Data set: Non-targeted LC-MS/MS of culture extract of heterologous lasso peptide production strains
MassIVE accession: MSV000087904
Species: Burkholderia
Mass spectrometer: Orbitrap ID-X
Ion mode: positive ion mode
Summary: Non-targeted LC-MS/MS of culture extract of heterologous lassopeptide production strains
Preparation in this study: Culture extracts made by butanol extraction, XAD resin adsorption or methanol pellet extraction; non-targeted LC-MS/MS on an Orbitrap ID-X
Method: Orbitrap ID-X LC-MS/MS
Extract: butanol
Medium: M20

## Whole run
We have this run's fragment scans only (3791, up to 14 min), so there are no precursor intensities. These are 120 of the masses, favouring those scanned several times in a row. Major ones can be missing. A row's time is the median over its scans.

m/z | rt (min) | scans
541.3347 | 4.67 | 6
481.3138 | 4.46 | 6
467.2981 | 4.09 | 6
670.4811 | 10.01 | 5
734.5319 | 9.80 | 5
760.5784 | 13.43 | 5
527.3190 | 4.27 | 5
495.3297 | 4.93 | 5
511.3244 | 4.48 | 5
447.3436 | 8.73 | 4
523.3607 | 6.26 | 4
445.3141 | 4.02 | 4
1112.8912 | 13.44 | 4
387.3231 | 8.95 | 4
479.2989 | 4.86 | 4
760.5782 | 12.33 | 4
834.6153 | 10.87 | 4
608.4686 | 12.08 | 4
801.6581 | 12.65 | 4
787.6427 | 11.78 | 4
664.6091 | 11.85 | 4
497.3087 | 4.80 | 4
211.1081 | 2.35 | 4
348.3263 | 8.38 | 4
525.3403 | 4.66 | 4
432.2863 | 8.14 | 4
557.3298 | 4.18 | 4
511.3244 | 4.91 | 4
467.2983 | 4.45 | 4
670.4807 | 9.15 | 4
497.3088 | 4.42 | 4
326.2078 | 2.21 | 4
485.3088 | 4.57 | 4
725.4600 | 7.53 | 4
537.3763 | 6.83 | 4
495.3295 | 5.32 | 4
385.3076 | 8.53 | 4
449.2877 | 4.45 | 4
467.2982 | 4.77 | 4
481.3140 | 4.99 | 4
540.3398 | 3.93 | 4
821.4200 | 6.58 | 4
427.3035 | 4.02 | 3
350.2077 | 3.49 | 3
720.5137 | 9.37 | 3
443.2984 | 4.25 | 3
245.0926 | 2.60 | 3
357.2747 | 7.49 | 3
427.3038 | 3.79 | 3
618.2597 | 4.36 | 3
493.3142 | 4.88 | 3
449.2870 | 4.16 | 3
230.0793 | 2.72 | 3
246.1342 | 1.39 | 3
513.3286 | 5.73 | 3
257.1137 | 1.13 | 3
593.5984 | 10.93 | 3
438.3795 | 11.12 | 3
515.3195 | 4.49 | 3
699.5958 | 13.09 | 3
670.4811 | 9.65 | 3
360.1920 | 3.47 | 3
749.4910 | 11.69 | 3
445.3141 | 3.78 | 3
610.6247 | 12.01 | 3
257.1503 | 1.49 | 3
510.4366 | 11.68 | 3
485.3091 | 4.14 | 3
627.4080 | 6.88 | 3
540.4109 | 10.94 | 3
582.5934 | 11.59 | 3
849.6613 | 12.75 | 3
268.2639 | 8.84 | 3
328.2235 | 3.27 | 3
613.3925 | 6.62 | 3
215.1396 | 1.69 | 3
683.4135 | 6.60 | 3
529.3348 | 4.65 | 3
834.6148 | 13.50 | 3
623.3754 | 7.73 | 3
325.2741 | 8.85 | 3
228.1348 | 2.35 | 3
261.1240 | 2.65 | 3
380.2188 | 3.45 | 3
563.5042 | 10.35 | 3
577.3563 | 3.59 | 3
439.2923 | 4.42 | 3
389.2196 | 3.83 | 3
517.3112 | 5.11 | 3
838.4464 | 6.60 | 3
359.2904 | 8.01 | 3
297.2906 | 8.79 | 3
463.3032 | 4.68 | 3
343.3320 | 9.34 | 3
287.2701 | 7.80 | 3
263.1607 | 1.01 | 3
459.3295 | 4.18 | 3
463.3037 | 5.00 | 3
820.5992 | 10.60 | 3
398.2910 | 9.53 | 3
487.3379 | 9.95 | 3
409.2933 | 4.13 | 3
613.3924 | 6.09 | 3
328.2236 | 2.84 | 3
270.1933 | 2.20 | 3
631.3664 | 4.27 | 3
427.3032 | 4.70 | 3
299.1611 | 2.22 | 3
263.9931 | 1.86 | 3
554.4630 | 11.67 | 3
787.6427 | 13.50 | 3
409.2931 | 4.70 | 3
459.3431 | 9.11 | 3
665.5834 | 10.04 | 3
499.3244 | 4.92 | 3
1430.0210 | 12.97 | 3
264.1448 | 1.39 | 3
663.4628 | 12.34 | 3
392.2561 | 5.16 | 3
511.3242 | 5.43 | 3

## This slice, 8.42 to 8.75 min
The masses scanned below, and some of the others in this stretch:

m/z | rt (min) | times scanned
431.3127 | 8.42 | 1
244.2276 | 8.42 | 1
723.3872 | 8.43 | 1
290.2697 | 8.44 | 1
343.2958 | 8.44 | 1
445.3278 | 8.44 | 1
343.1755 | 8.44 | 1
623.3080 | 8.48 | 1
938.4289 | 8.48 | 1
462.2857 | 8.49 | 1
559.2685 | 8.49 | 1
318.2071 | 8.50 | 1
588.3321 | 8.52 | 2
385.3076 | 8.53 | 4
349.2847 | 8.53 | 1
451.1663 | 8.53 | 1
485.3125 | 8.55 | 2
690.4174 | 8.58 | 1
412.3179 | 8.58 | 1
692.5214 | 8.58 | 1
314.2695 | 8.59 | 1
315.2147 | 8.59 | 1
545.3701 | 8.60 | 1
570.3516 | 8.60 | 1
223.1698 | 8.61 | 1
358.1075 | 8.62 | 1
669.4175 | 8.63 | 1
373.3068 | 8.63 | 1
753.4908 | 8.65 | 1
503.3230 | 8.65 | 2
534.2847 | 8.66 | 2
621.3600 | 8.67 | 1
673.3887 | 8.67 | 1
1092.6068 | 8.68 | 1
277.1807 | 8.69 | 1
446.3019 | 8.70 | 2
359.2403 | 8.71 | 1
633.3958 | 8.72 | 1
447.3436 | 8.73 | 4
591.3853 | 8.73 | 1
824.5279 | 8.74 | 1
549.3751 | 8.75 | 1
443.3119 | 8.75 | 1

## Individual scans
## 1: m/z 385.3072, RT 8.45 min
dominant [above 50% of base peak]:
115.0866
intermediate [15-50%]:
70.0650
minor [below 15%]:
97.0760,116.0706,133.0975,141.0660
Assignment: Level 3: related to FA 16:1 amide of ornithine, with +O (+15.9949 Da). That gives C21H40N2O4 ([M+H]+). Suggests an extra oxygen (hydroxylated or oxidized form).
Peak formulas, by exact mass:
133.0975 C5H13N2O2+
116.0706 C5H10NO2+
115.0866 C5H11N2O+
97.0760 C5H9N2+
70.0650 C4H8N+

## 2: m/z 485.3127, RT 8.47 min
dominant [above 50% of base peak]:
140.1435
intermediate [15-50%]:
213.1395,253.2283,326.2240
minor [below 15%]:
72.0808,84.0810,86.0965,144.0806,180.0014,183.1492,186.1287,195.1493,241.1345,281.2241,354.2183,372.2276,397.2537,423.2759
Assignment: Tentative composition C27H41N4O4+. Class: Carboxylic acids and derivatives.
Peak formulas, by exact mass:
372.2276 C21H30N3O3+
354.2183 C21H28N3O2+
253.2283 C15H29N2O+
241.1345 C15H17N2O+
213.1395 C14H17N2+
195.1493 C11H19N2O+
140.1435 C9H18N+
72.0808 C4H10N+

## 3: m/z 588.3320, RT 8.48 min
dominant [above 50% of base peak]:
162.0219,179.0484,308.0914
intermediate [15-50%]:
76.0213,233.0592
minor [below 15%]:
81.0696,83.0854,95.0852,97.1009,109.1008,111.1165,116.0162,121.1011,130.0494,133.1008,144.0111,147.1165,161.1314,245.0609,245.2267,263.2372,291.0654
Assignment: Ion formula C28H50N3O8S+; adduct and structure open. Class: Carboxylic acids and derivatives.
Peak formulas, by exact mass:
263.2372 C18H31O+
245.2267 C18H29+
162.0219 C5H8NO3S+
147.1165 C11H15+
144.0111 C5H6NO2S+
133.1008 C10H13+
130.0494 C5H8NO3+
116.0162 C4H6NOS+
109.1008 C8H13+
97.1009 C7H13+
95.0852 C7H11+
83.0854 C6H11+
81.0696 C6H9+
76.0213 C2H6NS+

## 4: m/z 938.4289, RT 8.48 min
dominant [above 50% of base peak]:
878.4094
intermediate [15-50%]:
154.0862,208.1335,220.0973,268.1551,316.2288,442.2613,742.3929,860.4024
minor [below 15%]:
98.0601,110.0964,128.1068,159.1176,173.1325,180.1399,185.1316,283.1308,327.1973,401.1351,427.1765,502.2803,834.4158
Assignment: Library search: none. No confident formula. Fragments with one fitting formula: 173.1325 C13H17+, 154.0862 C8H12NO2+, 128.1068 C7H14NO+, 110.0964 C7H12N+, 98.0601 C5H8NO+.

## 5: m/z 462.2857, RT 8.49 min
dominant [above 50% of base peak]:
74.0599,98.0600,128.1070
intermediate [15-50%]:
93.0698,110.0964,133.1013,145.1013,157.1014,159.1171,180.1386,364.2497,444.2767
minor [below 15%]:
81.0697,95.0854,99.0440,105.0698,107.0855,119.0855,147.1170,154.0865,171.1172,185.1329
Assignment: Ion formula C26H40NO6+; adduct and structure open.
Peak formulas, by exact mass:
364.2497 C21H34NO4+ (C5H6O2 lost)
185.1329 C14H17+
180.1386 C11H18NO+
171.1172 C13H15+
159.1171 C12H15+
157.1014 C12H13+
154.0865 C8H12NO2+
147.1170 C11H15+
145.1013 C11H13+
133.1013 C10H13+
128.1070 C7H14NO+
119.0855 C9H11+
110.0964 C7H12N+
107.0855 C8H11+
105.0698 C8H9+
99.0440 C5H7O2+
98.0600 C5H8NO+
95.0854 C7H11+
93.0698 C7H9+
81.0697 C6H9+
74.0599 C3H8NO+

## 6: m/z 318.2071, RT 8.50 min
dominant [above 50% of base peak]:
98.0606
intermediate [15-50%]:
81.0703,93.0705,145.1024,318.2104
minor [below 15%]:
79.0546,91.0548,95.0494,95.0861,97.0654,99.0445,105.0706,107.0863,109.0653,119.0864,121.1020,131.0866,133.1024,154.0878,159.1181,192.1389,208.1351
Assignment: Ion formula C19H28NO3+; adduct and structure open.
Peak formulas, by exact mass:
192.1389 C12H18NO+
121.1020 C9H13+
119.0864 C9H11+
109.0653 C7H9O+
107.0863 C8H11+
105.0706 C8H9+
99.0445 C5H7O2+
98.0606 C5H8NO+
97.0654 C6H9O+
95.0861 C7H11+
95.0494 C6H7O+
93.0705 C7H9+
91.0548 C7H7+
81.0703 C6H9+
79.0546 C6H7+

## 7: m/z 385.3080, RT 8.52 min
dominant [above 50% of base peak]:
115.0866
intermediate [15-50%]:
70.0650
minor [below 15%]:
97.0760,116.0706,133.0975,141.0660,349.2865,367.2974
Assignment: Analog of FA 16:1 amide of ornithine; mass difference +15.9949, +O. Formula C21H40N2O4, [M+H]+. Probably an extra oxygen (hydroxylated or oxidized form); the site is not known.
Peak formulas, by exact mass:
349.2865 C21H37N2O2+ (2 H2O lost)
133.0975 C5H13N2O2+
116.0706 C5H10NO2+
115.0866 C5H11N2O+
97.0760 C5H9N2+
70.0650 C4H8N+

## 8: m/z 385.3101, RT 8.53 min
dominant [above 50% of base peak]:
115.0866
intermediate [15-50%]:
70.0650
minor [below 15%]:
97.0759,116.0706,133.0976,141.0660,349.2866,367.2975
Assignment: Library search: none. No confident formula. Fragments with one fitting formula: 116.0706 C5H10NO2+, 115.0866 C5H11N2O+, 70.0650 C4H8N+.

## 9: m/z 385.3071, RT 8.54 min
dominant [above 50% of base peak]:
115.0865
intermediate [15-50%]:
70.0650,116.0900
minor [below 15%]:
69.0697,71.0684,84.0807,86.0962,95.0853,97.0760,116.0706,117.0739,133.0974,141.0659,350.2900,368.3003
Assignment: C21H41N2O4+; most likely C21H40N2O4 as [M+H]+. No structure assigned.
Peak formulas, by exact mass:
116.0706 C5H10NO2+
115.0865 C5H11N2O+
84.0807 C5H10N+
70.0650 C4H8N+
69.0697 C5H9+

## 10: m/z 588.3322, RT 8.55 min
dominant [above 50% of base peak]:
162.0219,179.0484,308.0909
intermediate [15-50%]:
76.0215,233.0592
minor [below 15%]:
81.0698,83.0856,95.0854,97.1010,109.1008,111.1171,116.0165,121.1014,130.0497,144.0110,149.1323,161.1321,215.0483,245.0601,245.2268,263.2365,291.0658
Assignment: C28H50N3O8S+; most likely C28H49N3O8S as [M+H]+. No structure assigned.
Peak formulas, by exact mass:
263.2365 C18H31O+
245.2268 C18H29+
162.0219 C5H8NO3S+
161.1321 C12H17+
144.0110 C5H6NO2S+
130.0497 C5H8NO3+
116.0165 C4H6NOS+
111.1171 C8H15+
109.1008 C8H13+
97.1010 C7H13+
95.0854 C7H11+
83.0856 C6H11+
81.0698 C6H9+
76.0215 C2H6NS+

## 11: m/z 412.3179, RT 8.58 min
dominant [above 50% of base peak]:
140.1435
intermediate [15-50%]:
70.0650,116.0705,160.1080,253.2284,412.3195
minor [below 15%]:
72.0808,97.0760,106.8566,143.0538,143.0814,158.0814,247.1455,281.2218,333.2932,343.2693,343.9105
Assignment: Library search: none. Formula candidates: C22H42N3O4+ 0.80. Top candidate: [M+H]+ of C22H41N3O4. Assuming C22H42N3O4+: peaks explained: 281.2218 C16H29N2O2+, 253.2284 C15H29N2O+, 160.1080 C6H14N3O2+, 158.0814 C7H12NO3+, 143.0814 C6H11N2O2+, 140.1435 C9H18N+, 116.0705 C5H10NO2+, 97.0760 C5H9N2+, 72.0808 C4H10N+, 70.0650 C4H8N+.

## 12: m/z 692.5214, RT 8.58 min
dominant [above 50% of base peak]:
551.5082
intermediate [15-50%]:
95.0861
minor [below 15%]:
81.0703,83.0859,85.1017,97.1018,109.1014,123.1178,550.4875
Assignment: Ion formula C37H75NO8P+; adduct and structure open.

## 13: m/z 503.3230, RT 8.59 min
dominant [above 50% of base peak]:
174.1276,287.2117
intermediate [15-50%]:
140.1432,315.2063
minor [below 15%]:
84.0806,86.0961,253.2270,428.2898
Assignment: C27H43N4O5+; most likely C27H42N4O5 as [M+H]+. No structure assigned.
Peak formulas, by exact mass:
315.2063 C19H27N2O2+
287.2117 C18H27N2O+
174.1276 C12H16N+
140.1432 C9H18N+

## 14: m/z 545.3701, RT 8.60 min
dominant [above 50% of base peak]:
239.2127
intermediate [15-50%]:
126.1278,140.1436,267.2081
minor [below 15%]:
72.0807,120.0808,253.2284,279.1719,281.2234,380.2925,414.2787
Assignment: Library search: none. No confident formula. Fragments with one fitting formula: 140.1436 C9H18N+, 126.1278 C8H16N+, 120.0808 C8H10N+.

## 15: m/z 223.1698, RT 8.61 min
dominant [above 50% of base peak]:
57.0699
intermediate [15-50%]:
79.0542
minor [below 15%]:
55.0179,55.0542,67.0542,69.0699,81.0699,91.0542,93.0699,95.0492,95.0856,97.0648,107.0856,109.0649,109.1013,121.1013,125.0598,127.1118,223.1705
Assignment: Ion formula C14H23O2+; adduct and structure open.
Peak formulas, by exact mass:
223.1705 C14H23O2+ (precursor)
109.1013 C8H13+
107.0856 C8H11+
97.0648 C6H9O+
95.0856 C7H11+
93.0699 C7H9+
81.0699 C6H9+
79.0542 C6H7+
67.0542 C5H7+
57.0699 C4H9+
55.0542 C4H7+

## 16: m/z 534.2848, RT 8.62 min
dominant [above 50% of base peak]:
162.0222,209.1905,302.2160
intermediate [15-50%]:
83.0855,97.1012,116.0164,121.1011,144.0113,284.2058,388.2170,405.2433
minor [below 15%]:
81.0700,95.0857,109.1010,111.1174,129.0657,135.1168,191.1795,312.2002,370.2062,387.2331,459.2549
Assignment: C24H44N3O8S+; most likely C24H43N3O8S as [M+H]+. No structure assigned.
Possible structures for C24H43N3O8S [M+H]+ (probability):
0.13 CCCCCCCCCCCC(CC(=O)O)SCC(NC(=O)CCC(N)C(=O)O)C(=O)NCC(=O)O (in silico)
0.06 CCCCCCCCCCC(O)C(CC=O)SCC(NC(=O)CCC(N)C(=O)O)C(=O)NCC(=O)O
0.81 not listed
Peak formulas, by exact mass:
405.2433 C19H37N2O5S+
388.2170 C19H34NO5S+
370.2062 C19H32NO4S+
312.2002 C17H30NO2S+
302.2160 C16H32NO2S+
209.1905 C14H25O+
191.1795 C14H23+
162.0222 C5H8NO3S+
144.0113 C5H6NO2S+
135.1168 C10H15+
129.0657 C5H9N2O2+
121.1011 C9H13+
116.0164 C4H6NOS+
111.1174 C8H15+
109.1010 C8H13+
97.1012 C7H13+
95.0857 C7H11+
83.0855 C6H11+
81.0700 C6H9+

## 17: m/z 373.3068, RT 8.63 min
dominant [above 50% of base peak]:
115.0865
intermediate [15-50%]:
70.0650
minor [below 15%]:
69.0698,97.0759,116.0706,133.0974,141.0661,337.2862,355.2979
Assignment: C20H41N2O4+; most likely C20H40N2O4 as [M+H]+. No structure assigned.
Peak formulas, by exact mass:
116.0706 C5H10NO2+
115.0865 C5H11N2O+
70.0650 C4H8N+

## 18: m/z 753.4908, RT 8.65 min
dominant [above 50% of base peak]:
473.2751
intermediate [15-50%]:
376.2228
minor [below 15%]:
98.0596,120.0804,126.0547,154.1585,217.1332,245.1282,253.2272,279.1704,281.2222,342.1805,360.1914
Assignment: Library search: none. No confident formula. Fragments with one fitting formula: 154.1585 C10H20N+, 120.0804 C8H10N+.

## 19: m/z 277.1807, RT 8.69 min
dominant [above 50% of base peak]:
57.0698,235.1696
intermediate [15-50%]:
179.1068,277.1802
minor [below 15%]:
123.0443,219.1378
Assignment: Ion formula C17H25O3+; adduct and structure open.
Peak formulas, by exact mass:
277.1802 C17H25O3+ (precursor)
235.1696 C15H23O2+ (C2H2O lost)
219.1378 C14H19O2+ (C3H6O lost)
179.1068 C11H15O2+ (C6H10O lost)
57.0698 C4H9+

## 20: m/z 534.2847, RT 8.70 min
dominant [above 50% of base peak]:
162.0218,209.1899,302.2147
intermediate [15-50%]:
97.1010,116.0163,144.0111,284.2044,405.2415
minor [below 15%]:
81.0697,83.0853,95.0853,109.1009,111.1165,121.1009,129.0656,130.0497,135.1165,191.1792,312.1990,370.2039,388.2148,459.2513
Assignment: C24H44N3O8S+; most likely C24H43N3O8S as [M+H]+. No structure assigned.
Possible structures for C24H43N3O8S [M+H]+ (probability):
0.13 CCCCCCCCCCCC(CC(=O)O)SCC(NC(=O)CCC(N)C(=O)O)C(=O)NCC(=O)O (in silico)
0.06 CCCCCCCCCCC(O)C(CC=O)SCC(NC(=O)CCC(N)C(=O)O)C(=O)NCC(=O)O
0.81 not listed
Peak formulas, by exact mass:
459.2513 C22H39N2O6S+ (C2H5NO2 lost)
405.2415 C19H37N2O5S+
388.2148 C19H34NO5S+
370.2039 C19H32NO4S+
312.1990 C17H30NO2S+
302.2147 C16H32NO2S+
284.2044 C16H30NOS+
209.1899 C14H25O+
191.1792 C14H23+
162.0218 C5H8NO3S+
144.0111 C5H6NO2S+
135.1165 C10H15+
130.0497 C5H8NO3+
129.0656 C5H9N2O2+
121.1009 C9H13+
116.0163 C4H6NOS+
111.1165 C8H15+
109.1009 C8H13+
97.1010 C7H13+
95.0853 C7H11+
83.0853 C6H11+
81.0697 C6H9+

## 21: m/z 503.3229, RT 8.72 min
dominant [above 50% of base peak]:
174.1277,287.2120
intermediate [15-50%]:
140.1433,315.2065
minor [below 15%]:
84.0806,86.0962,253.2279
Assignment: C27H43N4O5+; most likely C27H42N4O5 as [M+H]+. No structure assigned. Class: Carboxylic acids and derivatives.
Peak formulas, by exact mass:
315.2065 C19H27N2O2+
287.2120 C18H27N2O+
174.1277 C12H16N+
140.1433 C9H18N+

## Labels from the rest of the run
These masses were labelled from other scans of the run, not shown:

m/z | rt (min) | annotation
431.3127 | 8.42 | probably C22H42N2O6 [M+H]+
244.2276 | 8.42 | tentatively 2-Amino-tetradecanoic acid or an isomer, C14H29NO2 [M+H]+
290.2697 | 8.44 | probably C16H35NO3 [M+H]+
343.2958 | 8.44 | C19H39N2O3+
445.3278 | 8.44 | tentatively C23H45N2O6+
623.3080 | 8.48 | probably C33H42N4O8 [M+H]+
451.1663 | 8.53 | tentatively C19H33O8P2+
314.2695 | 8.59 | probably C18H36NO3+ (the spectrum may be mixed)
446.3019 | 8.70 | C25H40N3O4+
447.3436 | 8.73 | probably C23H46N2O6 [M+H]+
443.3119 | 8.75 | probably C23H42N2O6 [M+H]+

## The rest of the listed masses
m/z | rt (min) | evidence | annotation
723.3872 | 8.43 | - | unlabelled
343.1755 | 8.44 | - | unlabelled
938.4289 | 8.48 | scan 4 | unlabelled
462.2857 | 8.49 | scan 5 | C26H40NO6+
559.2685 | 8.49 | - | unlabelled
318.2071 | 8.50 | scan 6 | C19H28NO3+
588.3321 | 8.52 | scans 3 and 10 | probably C28H49N3O8S [M+H]+
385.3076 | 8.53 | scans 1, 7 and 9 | probably C21H40N2O4 [M+H]+
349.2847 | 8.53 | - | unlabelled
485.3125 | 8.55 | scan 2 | tentatively C27H41N4O4+
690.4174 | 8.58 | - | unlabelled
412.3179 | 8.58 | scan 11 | unlabelled
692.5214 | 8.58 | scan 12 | probably C37H75NO8P+
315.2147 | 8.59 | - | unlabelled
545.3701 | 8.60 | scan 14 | unlabelled
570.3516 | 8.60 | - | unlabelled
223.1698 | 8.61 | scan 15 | C14H23O2+
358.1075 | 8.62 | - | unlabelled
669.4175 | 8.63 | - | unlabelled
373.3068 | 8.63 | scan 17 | probably C20H40N2O4 [M+H]+
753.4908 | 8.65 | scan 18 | unlabelled
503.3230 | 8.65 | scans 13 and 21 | probably C27H42N4O5 [M+H]+
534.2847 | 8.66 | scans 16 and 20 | probably C24H43N3O8S [M+H]+
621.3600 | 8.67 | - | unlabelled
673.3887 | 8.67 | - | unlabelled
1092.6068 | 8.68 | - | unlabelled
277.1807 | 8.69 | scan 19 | C17H25O3+
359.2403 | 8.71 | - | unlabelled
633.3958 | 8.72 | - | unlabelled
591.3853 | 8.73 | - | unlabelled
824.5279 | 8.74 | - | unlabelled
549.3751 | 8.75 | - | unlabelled